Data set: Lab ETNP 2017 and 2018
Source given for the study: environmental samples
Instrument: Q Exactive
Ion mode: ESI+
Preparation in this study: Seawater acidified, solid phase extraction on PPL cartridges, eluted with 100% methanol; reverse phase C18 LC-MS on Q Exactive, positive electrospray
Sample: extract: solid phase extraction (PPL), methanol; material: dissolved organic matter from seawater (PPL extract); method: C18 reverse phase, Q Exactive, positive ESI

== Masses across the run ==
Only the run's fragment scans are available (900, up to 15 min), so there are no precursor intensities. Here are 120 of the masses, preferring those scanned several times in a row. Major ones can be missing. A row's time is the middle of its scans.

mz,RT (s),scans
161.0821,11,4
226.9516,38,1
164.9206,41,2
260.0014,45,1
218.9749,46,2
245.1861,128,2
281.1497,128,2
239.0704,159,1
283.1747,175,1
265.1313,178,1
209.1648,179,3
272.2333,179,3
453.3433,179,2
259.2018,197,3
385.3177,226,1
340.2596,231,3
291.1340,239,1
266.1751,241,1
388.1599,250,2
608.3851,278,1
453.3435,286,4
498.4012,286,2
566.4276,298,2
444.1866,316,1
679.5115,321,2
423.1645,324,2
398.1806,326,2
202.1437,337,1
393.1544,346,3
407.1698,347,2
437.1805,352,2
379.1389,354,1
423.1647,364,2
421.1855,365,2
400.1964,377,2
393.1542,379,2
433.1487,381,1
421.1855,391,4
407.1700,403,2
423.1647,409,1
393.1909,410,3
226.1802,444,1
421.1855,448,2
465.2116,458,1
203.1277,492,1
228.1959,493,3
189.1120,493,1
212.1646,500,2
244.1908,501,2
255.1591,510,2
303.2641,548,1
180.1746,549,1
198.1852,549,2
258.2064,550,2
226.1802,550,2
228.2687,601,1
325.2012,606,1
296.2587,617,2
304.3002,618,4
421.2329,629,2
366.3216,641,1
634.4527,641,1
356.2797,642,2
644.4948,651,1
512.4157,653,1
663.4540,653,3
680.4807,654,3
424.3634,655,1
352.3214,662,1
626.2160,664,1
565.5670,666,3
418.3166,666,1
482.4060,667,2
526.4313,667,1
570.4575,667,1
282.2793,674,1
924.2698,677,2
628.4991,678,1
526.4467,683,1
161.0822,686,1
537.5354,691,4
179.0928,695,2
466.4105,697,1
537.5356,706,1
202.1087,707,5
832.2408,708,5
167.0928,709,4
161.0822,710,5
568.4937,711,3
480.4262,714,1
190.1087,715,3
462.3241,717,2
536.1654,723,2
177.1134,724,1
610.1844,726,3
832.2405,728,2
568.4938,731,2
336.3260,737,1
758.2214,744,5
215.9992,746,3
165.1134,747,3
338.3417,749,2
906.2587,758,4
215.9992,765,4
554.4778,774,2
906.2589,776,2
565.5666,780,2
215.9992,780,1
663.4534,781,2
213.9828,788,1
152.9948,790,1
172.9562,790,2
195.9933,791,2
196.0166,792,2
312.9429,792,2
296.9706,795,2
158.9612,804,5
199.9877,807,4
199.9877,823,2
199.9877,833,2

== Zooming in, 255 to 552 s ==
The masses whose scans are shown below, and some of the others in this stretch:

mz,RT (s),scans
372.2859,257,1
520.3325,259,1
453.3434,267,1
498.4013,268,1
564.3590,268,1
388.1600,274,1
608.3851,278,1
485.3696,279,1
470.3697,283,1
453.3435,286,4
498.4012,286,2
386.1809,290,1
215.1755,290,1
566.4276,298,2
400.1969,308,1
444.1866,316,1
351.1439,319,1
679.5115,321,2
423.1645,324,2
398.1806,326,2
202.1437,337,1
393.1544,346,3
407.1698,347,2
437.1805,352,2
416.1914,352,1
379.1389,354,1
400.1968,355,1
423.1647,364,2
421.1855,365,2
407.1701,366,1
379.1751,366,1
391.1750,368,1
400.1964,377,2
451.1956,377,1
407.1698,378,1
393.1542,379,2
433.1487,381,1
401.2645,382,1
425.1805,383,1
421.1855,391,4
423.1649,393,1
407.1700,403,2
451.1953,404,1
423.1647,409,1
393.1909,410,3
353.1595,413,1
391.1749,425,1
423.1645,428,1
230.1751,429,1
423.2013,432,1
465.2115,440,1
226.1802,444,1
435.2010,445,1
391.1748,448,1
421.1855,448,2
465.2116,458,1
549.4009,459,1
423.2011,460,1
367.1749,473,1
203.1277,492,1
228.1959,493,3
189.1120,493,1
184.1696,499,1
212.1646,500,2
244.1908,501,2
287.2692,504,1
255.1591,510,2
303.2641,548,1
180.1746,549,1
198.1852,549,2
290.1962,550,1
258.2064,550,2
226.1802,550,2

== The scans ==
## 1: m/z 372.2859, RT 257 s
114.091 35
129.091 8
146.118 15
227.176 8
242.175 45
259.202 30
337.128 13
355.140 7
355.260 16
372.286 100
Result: C19H38N3O4+; most likely C19H37N3O4 as [M+H]+. No structure assigned. Confidence 0.96. Class: Fatty Acyls.
Fragment ions:
- 114.091 C6H12NO+
- 129.091 C7H13O2+
- 146.118 C7H16NO2+
- 227.176 C12H23N2O2+ loss of C7H15NO2
- 242.175 C13H24NO3+ loss of C6H14N2O
- 259.202 C13H27N2O3+ loss of C6H11NO
- 355.260 C19H35N2O4+ loss of NH3
- 372.286 precursor
Structure candidates for C19H37N3O4 [M+H]+, most likely first:
- COC(=O)CCCCCNC(=O)CCCCCNC(=O)CCCCCN (in silico) (0.17)
- other (0.83)

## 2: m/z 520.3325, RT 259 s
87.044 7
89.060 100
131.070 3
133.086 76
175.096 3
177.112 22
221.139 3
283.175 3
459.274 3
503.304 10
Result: C22H46O12, seen as [M+NH4]+. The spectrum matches undecaethylene glycol, OCCOCCOCCOCCOCCOCCOCCOCCOCCOCCOCCO (MSI level 2). Regioisomers cannot be ruled out by MS2. Belongs to Organic oxygen compounds > Organooxygen compounds.
Fragment ions:
- 87.044 C4H7O2+
- 89.060 C4H9O2+
- 131.070 C6H11O3+
- 133.086 C6H13O3+
- 175.096 C8H15O4+
- 177.112 C8H17O4+
- 221.139 C10H21O5+

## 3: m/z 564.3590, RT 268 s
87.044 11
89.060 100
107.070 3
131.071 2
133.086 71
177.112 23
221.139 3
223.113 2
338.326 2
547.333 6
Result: C24H50O13, [M+NH4]+: dodecaethylene glycol or an isomer (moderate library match). OCCOCCOCCOCCOCCOCCOCCOCCOCCOCCOCCOCCO. Class: Organic oxygen compounds > Organooxygen compounds.
Fragment ions:
- 87.044 C4H7O2+
- 89.060 C4H9O2+
- 131.071 C6H11O3+
- 133.086 C6H13O3+
- 177.112 C8H17O4+
- 221.139 C10H21O5+
- 547.333 C24H51O13+ loss of NH3

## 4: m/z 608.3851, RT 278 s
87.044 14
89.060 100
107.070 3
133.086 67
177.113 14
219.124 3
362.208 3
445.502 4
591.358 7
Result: [M+NH4]+ of C26H54O14. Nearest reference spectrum HO-PEG13-OH, OCCOCCOCCOCCOCCOCCOCCOCCOCCOCCOCCOCCOCCO; the fit is partial, so an isomer is as likely.
Fragment ions:
- 87.044 C4H7O2+
- 89.060 C4H9O2+
- 133.086 C6H13O3+
- 177.113 C8H17O4+

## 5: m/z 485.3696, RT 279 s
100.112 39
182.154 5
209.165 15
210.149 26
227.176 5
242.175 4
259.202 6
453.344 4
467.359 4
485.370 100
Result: C25H49N4O5+; most likely C25H48N4O5 as [M+H]+. No structure assigned. Confidence 1.00.
Fragment ions:
- 100.112 C6H14N+
- 182.154 C11H20NO+
- 209.165 C12H21N2O+
- 210.149 C12H20NO2+
- 227.176 C12H23N2O2+
- 242.175 C13H24NO3+
- 259.202 C13H27N2O3+
- 453.344 C24H45N4O4+ loss of CH4O
- 467.359 C25H47N4O4+ loss of H2O
- 485.370 precursor

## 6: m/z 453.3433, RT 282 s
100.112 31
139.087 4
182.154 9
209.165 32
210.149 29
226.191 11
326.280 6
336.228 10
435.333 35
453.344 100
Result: Composition C24H45N4O4+; not identified further. Confidence 1.00. Class: Lactams.
Fragment ions:
- 100.112 C6H14N+
- 139.087 C7H11N2O+
- 182.154 C11H20NO+
- 209.165 C12H21N2O+
- 210.149 C12H20NO2+
- 226.191 C12H24N3O+
- 326.280 C18H36N3O2+ loss of C6H9NO2
- 336.228 C18H30N3O3+ loss of C6H15NO
- 435.333 C24H43N4O3+ loss of H2O
- 453.344 precursor

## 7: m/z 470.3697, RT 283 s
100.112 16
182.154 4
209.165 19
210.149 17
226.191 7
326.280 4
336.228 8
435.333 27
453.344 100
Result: [M+NH4]+ of C24H44N4O4; best candidate, uncertain: O=C1CCCCC(=O)NCCCCCCNC(=O)CCCCC(=O)NCCCCCCN1. Confidence 0.68. Class: Lactams.
Fragment ions:
- 100.112 C6H14N+
- 182.154 C11H20NO+
- 209.165 C12H21N2O+
- 210.149 C12H20NO2+
- 226.191 C12H24N3O+
- 435.333 C24H43N4O3+ loss of H2O + NH3
- 453.344 C24H45N4O4+ loss of NH3
Structure candidates for C24H44N4O4 [M+NH4]+, most likely first:
- O=C1CCCCC(=O)NCCCCCCNC(=O)CCCCC(=O)NCCCCCCN1 (0.68)
- other (0.32)

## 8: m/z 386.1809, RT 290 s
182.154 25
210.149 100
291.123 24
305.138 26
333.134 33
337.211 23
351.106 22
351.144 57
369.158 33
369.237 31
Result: Composition C18H28NO8+; not identified further. Confidence 1.00.
Fragment ions:
- 182.154 C11H20NO+
- 210.149 C12H20NO2+ loss of C6H8O6
- 291.123 C16H19O5+
- 305.138 C17H21O5+
- 333.134 C18H21O6+ loss of 2 H2O + NH3
- 351.144 C18H23O7+ loss of H2O + NH3

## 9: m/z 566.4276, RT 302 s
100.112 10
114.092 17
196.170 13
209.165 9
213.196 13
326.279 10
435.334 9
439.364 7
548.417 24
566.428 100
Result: C30H56N5O5+; most likely C30H55N5O5 as [M+H]+. No structure assigned. Confidence 0.95. Class: Lactams.
Fragment ions:
- 100.112 C6H14N+
- 114.092 C6H12NO+
- 196.170 C12H22NO+
- 209.165 C12H21N2O+
- 213.196 C12H25N2O+
- 439.364 C24H47N4O3+ loss of C6H9NO2
- 548.417 C30H54N5O4+ loss of H2O
- 566.428 precursor

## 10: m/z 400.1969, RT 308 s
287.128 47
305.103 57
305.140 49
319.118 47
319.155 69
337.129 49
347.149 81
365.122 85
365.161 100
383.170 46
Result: C19H30NO8+; most likely C19H26O8 as [M+NH4]+. No structure assigned. Confidence 0.91.
Fragment ions:
- 287.128 C17H19O4+
- 305.103 C16H17O6+
- 305.140 C17H21O5+
- 319.118 C17H19O6+
- 319.155 C18H23O5+
- 337.129 C17H21O7+
- 347.149 C19H23O6+ loss of 2 H2O + NH3
- 365.161 C19H25O7+ loss of H2O + NH3
- 383.170 C19H27O8+ loss of NH3

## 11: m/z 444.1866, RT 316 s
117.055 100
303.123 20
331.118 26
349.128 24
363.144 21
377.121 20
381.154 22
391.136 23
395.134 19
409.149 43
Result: C20H30NO10+; most likely C20H26O10 as [M+NH4]+. No structure assigned. Confidence 0.98.
Fragment ions:
- 117.055 C5H9O3+
- 303.123 C17H19O5+
- 331.118 C18H19O6+
- 349.128 C18H21O7+
- 363.144 C19H23O7+
- 381.154 C19H25O8+ loss of CH5NO2
- 395.134 C19H23O9+
- 409.149 C20H25O9+ loss of H2O + NH3

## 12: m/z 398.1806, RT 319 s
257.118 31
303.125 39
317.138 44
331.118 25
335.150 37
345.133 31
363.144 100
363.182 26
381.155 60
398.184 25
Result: Composition C19H28NO8+; not identified further. Confidence 1.00.
Fragment ions:
- 257.118 C16H17O3+
- 317.138 C18H21O5+
- 331.118 C18H19O6+
- 335.150 C18H23O6+ loss of CH5NO2
- 345.133 C19H21O6+ loss of 2 H2O + NH3
- 363.144 C19H23O7+ loss of H2O + NH3
- 381.155 C19H25O8+ loss of NH3
- 398.184 precursor

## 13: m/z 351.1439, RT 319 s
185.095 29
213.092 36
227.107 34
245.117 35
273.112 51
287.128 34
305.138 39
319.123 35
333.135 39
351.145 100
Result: C18H23O7+; most likely C18H22O7 as [M+H]+. No structure assigned. Confidence 0.94.
Fragment ions:
- 213.092 C14H13O2+ loss of C4H10O5
- 227.107 C15H15O2+ loss of C3H8O5
- 245.117 C15H17O3+ loss of C3H6O4
- 273.112 C16H17O4+ loss of C2H6O3
- 287.128 C17H19O4+ loss of CH2O2 + H2O
- 305.138 C17H21O5+ loss of CH2O2
- 333.135 C18H21O6+ loss of H2O
- 351.145 precursor

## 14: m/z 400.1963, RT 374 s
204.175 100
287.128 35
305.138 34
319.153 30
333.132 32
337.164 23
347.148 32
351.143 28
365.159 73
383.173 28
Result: Composition C19H30NO8+; not identified further. Confidence 1.00.
Fragment ions:
- 204.175 C14H22N+ loss of C5H8O8
- 287.128 C17H19O4+
- 305.138 C17H21O5+
- 319.153 C18H23O5+
- 337.164 C18H25O6+ loss of CH5NO2
- 347.148 C19H23O6+ loss of 2 H2O + NH3
- 351.143 C18H23O7+
- 365.159 C19H25O7+ loss of H2O + NH3

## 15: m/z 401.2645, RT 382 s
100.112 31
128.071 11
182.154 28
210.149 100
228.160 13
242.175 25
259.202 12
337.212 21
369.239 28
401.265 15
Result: C20H37N2O6+; most likely C20H36N2O6 as [M+H]+. No structure assigned. Confidence 1.00. Class: Fatty Acyls.
Fragment ions:
- 100.112 C6H14N+
- 128.071 C6H10NO2+
- 182.154 C11H20NO+
- 210.149 C12H20NO2+ loss of C8H17NO4
- 228.160 C12H22NO3+ loss of C8H15NO3
- 242.175 C13H24NO3+ loss of C7H13NO3
- 259.202 C13H27N2O3+ loss of C7H10O3
- 337.212 C18H29N2O4+
- 369.239 C19H33N2O5+ loss of CH4O
- 401.265 precursor
Structure candidates for C20H36N2O6 [M+H]+, most likely first:
- COC(=O)CCCCC(=O)NCCCCCCNC(=O)CCCCC(=O)OC (0.24)
- O=C(O)CCCCCC(=O)NCCCCCCNC(=O)CCCCCC(=O)O (0.03)
- other (0.73)

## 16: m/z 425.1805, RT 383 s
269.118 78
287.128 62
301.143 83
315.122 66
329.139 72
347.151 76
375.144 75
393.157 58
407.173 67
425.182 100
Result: Composition C21H29O9+; not identified further. Confidence 1.00.
Fragment ions:
- 287.128 C17H19O4+ loss of C4H10O5
- 301.143 C18H21O4+ loss of C3H8O5
- 315.122 C18H19O5+
- 329.139 C19H21O5+
- 375.144 C20H23O7+
- 425.182 precursor

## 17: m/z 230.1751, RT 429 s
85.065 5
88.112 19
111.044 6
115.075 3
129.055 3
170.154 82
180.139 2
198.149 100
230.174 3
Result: C12H24NO3+; most likely C12H23NO3 as [M+H]+. No structure assigned. Confidence 1.00. Class: Fatty Acyls.
Fragment ions:
- 85.065 C5H9O+ loss of C7H15NO2
- 88.112 C5H14N+ loss of C7H10O3
- 111.044 C6H7O2+
- 170.154 C10H20NO+ loss of C2H4O2
- 198.149 C11H20NO2+ loss of CH4O
- 230.174 precursor

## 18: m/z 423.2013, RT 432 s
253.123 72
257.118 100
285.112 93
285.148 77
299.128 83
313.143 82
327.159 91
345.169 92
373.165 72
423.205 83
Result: Composition C22H31O8+; not identified further. Confidence 0.93.
Fragment ions:
- 257.118 C16H17O3+ loss of C6H14O5
- 285.148 C18H21O3+ loss of C4H10O5
- 313.143 C19H21O4+
- 327.159 C20H23O4+
- 345.169 C20H25O5+ loss of C2H6O3
- 373.165 C21H25O6+
- 423.205 precursor

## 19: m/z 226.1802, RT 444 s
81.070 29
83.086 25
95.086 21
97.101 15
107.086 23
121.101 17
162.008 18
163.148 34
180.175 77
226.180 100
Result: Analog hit: Brassylic acid | O=C(O)CCCCCCCCCCCC(=O)O | [M+H-H2O]+ | delta -0.9840 | +HN -O. That gives C13H24NO2+. Treat the relationship as a lead only.
Fragment ions:
- 81.070 C6H9+ loss of C7H15NO2
- 83.086 C6H11+ loss of C7H13NO2
- 95.086 C7H11+ loss of C6H13NO2
- 97.101 C7H13+ loss of C6H11NO2
- 107.086 C8H11+ loss of C5H13NO2
- 121.101 C9H13+ loss of C4H11NO2
- 163.148 C12H19+ loss of CH5NO2
- 180.175 C12H22N+ loss of CH2O2
- 226.180 precursor

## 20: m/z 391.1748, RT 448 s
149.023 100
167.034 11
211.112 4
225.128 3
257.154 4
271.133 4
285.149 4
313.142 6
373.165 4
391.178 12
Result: C21H27O7+; most likely C21H26O7 as [M+H]+. No structure assigned. Confidence 0.79.
Fragment ions:
- 149.023 C8H5O3+
- 167.034 C8H7O4+
- 271.133 C17H19O3+ loss of C4H8O4
- 391.178 precursor

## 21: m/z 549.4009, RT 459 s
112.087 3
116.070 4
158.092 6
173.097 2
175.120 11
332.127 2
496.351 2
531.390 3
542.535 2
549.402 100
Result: Arg-UDCA, CC(CCC(=O)NC(CCCNC(=N)N)C(=O)O)C1CCC2C3C(O)CC4CC(O)CCC4(C)C3CCC12C or a close isomer (C30H52N4O5, [M+H]+). Confidence 0.95. Class: Steroids and steroid derivatives.
Fragment ions:
- 112.087 C5H10N3+
- 116.070 C5H10NO2+
- 158.092 C6H12N3O2+
- 173.097 C12H13O+
- 175.120 C6H15N4O2+
- 531.390 C30H51N4O4+ loss of H2O
- 549.402 precursor
Structure candidates for C30H52N4O5 [M+H]+, most likely first:
- Arg-UDCA, CC(CCC(=O)NC(CCCNC(=N)N)C(=O)O)C1CCC2C3C(O)CC4CC(O)CCC4(C)C3CCC12C (0.33)
- Arg-DCA, CC(CCC(=O)NC(CCCNC(=N)N)C(=O)O)C1CCC2C3CCC4CC(O)CCC4(C)C3CC(O)C12C (0.15)
- other (0.52)

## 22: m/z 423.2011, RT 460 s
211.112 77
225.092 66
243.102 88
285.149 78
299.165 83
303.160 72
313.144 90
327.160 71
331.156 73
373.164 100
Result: C22H31O8+; most likely C22H30O8 as [M+H]+. No structure assigned. Confidence 0.91.
Fragment ions:
- 211.112 C15H15O+
- 225.092 C15H13O2+
- 243.102 C15H15O3+ loss of C7H16O5
- 285.149 C18H21O3+ loss of C4H10O5
- 299.165 C19H23O3+ loss of C3H8O5
- 303.160 C18H23O4+ loss of C4H8O4
- 313.144 C19H21O4+
- 327.160 C20H23O4+
- 373.164 C21H25O6+

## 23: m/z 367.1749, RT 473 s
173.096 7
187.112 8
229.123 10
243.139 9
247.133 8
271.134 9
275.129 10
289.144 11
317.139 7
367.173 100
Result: C19H27O7+; most likely C19H26O7 as [M+H]+. No structure assigned. Confidence 0.92.
Fragment ions:
- 173.096 C12H13O+ loss of C7H14O6
- 187.112 C13H15O+ loss of C6H12O6
- 229.123 C15H17O2+ loss of C4H10O5
- 243.139 C16H19O2+ loss of C3H8O5
- 247.133 C15H19O3+ loss of C4H8O4
- 275.129 C16H19O4+ loss of C3H8O3
- 289.144 C17H21O4+ loss of C2H6O3
- 317.139 C18H21O5+
- 367.173 precursor

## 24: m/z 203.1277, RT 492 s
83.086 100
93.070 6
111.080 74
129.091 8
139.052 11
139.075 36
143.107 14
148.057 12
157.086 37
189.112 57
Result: C10H19O4+; most likely C10H18O4 as [M+H]+. No structure assigned. Confidence 0.99. Class: Fatty Acyls.
Fragment ions:
- 83.086 C6H11+ loss of C4H8O4
- 93.070 C7H9+
- 111.080 C7H11O+ loss of C3H8O3
- 129.091 C7H13O2+ loss of C3H6O2
- 139.075 C8H11O2+
- 143.107 C8H15O2+ loss of C2H4O2
- 157.086 C8H13O3+ loss of C2H6O
- 189.112 C9H17O4+ loss of CH2
Structure candidates for C10H18O4 [M+H]+, most likely first:
- 8-ethoxy-8-oxooctanoic acid, CCOC(=O)CCCCCCC(=O)O (0.18)
- Dimethyl suberate, COC(=O)CCCCCCC(=O)OC (0.13)
- Sebacic acid, O=C(O)CCCCCCCCC(=O)O (0.09)
- COC(=O)CCCCCCCC(=O)O (0.08)
- other (0.52)

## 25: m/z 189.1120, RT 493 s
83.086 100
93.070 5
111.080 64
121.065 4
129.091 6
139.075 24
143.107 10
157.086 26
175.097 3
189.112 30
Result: Composition C9H17O4+; not identified further. Confidence 1.00.
Fragment ions:
- 83.086 C6H11+ loss of C3H6O4
- 93.070 C7H9+
- 111.080 C7H11O+ loss of C2H6O3
- 129.091 C7H13O2+ loss of C2H4O2
- 139.075 C8H11O2+
- 143.107 C8H15O2+ loss of CH2O2
- 157.086 C8H13O3+ loss of CH4O
- 189.112 precursor

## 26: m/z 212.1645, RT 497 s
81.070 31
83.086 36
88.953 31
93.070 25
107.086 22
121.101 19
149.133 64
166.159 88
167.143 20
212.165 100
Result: Composition C12H22NO2+; not identified further. Confidence 1.00.
Fragment ions:
- 81.070 C6H9+ loss of C6H13NO2
- 83.086 C6H11+ loss of C6H11NO2
- 93.070 C7H9+ loss of C5H13NO2
- 107.086 C8H11+ loss of C4H11NO2
- 121.101 C9H13+ loss of C3H9NO2
- 149.133 C11H17+ loss of CH5NO2
- 166.159 C11H20N+ loss of CH2O2
- 167.143 C11H19O+ loss of CH3NO
- 212.165 precursor

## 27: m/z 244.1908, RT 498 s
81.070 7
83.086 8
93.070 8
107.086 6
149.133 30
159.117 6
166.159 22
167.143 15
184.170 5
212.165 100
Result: C13H26NO3+; most likely C13H25NO3 as [M+H]+. No structure assigned. Confidence 1.00. Class: Fatty Acyls.
Fragment ions:
- 81.070 C6H9+ loss of C7H17NO3
- 83.086 C6H11+ loss of C7H15NO3
- 93.070 C7H9+
- 107.086 C8H11+
- 149.133 C11H17+
- 159.117 C12H15+
- 166.159 C11H20N+ loss of C2H6O3
- 167.143 C11H19O+ loss of C2H7NO2
- 184.170 C11H22NO+ loss of C2H4O2
- 212.165 C12H22NO2+ loss of CH4O

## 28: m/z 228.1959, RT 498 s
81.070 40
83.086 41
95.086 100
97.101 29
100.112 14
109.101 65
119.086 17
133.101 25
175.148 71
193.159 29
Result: Composition C13H26NO2+; not identified further. Confidence 1.00. Class: Fatty Acyls.
Fragment ions:
- 81.070 C6H9+ loss of C7H17NO2
- 83.086 C6H11+ loss of C7H15NO2
- 95.086 C7H11+ loss of C6H15NO2
- 97.101 C7H13+ loss of C6H13NO2
- 100.112 C6H14N+ loss of C7H12O2
- 109.101 C8H13+ loss of C5H13NO2
- 119.086 C9H11+
- 133.101 C10H13+
- 175.148 C13H19+ loss of 2 H2O + NH3
- 193.159 C13H21O+ loss of H2O + NH3

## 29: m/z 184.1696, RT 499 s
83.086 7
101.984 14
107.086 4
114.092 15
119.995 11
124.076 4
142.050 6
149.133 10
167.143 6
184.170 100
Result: Composition C11H22NO+; not identified further. Confidence 1.00.
Fragment ions:
- 83.086 C6H11+ loss of C5H11NO
- 107.086 C8H11+
- 114.092 C6H12NO+ loss of C5H10
- 149.133 C11H17+ loss of H2O + NH3
- 167.143 C11H19O+ loss of NH3
- 184.170 precursor
Structure candidates for C11H23NO2 [M+H-H2O]+, most likely first:
- 3-hydroxyundecanamide, CCCCCCCCC(O)CC(N)=O (0.18)
- other (0.82)

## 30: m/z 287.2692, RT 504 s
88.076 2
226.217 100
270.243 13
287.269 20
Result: C16H35N2O2+; most likely C16H34N2O2 as [M+H]+. No structure assigned. Confidence 0.99.
Fragment ions:
- 226.217 C14H28NO+ loss of C2H7NO
- 270.243 C16H32NO2+ loss of NH3
- 287.269 precursor
Structure candidates for C16H34N2O2 [M+H]+, most likely first:
- N-[2-(2-hydroxyethylamino)ethyl]dodecanamide, CCCCCCCCCCCC(=O)NCCNCCO (0.23)
- other (0.77)

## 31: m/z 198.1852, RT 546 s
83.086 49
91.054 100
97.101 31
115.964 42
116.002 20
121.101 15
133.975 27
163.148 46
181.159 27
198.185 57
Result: Composition C12H24NO+; not identified further. Confidence 0.99.
Fragment ions:
- 83.086 C6H11+ loss of C6H13NO
- 91.054 C7H7+
- 97.101 C7H13+ loss of C5H11NO
- 121.101 C9H13+
- 163.148 C12H19+ loss of H2O + NH3
- 181.159 C12H21O+ loss of NH3
- 198.185 precursor

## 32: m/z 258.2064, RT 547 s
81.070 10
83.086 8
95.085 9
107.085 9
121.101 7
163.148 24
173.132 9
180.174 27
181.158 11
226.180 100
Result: Composition C14H28NO3+; not identified further. Confidence 1.00. Class: Fatty Acyls.
Fragment ions:
- 81.070 C6H9+ loss of C8H19NO3
- 83.086 C6H11+ loss of C8H17NO3
- 95.085 C7H11+ loss of C7H17NO3
- 107.085 C8H11+
- 121.101 C9H13+
- 163.148 C12H19+
- 173.132 C13H17+
- 180.174 C12H22N+ loss of C2H6O3
- 181.158 C12H21O+ loss of C2H7NO2
- 226.180 C13H24NO2+ loss of CH4O

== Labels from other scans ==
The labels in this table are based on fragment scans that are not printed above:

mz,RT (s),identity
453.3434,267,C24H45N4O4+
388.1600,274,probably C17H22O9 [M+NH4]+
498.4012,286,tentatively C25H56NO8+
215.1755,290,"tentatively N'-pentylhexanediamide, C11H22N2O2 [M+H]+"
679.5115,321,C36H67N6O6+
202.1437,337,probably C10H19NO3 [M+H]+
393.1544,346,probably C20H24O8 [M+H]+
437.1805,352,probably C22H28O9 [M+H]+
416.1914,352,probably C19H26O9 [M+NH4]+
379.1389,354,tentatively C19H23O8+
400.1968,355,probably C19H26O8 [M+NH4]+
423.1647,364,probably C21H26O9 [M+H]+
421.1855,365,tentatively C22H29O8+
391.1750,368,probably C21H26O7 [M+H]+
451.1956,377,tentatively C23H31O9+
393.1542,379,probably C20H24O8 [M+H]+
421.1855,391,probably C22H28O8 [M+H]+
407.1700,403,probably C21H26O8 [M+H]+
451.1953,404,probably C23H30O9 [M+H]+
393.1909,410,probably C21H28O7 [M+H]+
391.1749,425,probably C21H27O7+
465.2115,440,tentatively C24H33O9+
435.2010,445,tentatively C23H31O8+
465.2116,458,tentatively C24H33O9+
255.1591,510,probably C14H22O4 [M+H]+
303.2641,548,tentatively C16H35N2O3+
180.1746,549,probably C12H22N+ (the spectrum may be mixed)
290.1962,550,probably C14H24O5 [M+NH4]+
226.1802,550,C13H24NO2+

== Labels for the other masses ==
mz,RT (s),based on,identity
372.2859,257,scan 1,probably C19H37N3O4 [M+H]+
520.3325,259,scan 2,"putatively undecaethylene glycol, C22H46O12 [M+NH4]+, usually a lab contaminant"
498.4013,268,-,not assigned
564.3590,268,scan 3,"tentatively dodecaethylene glycol or an isomer, C24H50O13 [M+NH4]+, usually a lab contaminant"
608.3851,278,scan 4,"tentatively HO-PEG13-OH or an isomer, C26H54O14 [M+NH4]+, usually a lab contaminant"
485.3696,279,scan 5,probably C25H48N4O5 [M+H]+
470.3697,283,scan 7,"tentatively O=C1CCCCC(=O)NCCCCCCNC(=O)CCCCC(=O)NCCCCCCN1, C24H44N4O4 [M+NH4]+, usually a lab contaminant"
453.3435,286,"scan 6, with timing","probably [M+H]+ of the molecule that gives 470.3697 (tentatively O=C1CCCCC(=O)NCCCCCCNC(=O)CCCCC(=O)NCCCCCCN1), usually a lab contaminant"
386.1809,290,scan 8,C18H28NO8+
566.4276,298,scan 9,probably C30H55N5O5 [M+H]+
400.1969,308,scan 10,probably C19H26O8 [M+NH4]+
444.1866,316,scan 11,probably C20H26O10 [M+NH4]+
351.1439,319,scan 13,probably C18H22O7 [M+H]+
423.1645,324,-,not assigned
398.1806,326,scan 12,C19H28NO8+
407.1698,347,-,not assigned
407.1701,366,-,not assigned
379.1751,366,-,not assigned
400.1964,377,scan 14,C19H30NO8+
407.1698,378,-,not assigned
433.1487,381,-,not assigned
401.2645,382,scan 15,probably C20H36N2O6 [M+H]+
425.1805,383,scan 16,C21H29O9+
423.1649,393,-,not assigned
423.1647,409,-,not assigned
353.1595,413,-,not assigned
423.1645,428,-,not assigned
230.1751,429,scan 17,probably C12H23NO3 [M+H]+
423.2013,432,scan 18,C22H31O8+
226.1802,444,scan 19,C13H24NO2+
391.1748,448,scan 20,probably C21H26O7 [M+H]+
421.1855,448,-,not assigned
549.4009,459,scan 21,"Arg-UDCA or an isomer, C30H52N4O5 [M+H]+"
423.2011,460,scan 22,probably C22H30O8 [M+H]+
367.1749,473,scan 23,probably C19H26O7 [M+H]+
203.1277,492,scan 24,probably C10H18O4 [M+H]+
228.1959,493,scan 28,C13H26NO2+
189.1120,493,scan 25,C9H17O4+
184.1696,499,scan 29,C11H22NO+
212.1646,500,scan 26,C12H22NO2+
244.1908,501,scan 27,probably C13H25NO3 [M+H]+
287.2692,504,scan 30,probably C16H34N2O2 [M+H]+
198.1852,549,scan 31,C12H24NO+
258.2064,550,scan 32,C14H28NO3+

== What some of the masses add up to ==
- At 283 s, 2 masses probably come from one molecule, tentatively O=C1CCCCC(=O)NCCCCCCNC(=O)CCCCC(=O)NCCCCCCN1 (C24H44N4O4), usually a lab contaminant: 470.3697 [M+NH4]+ and 453.3435 [M+H]+.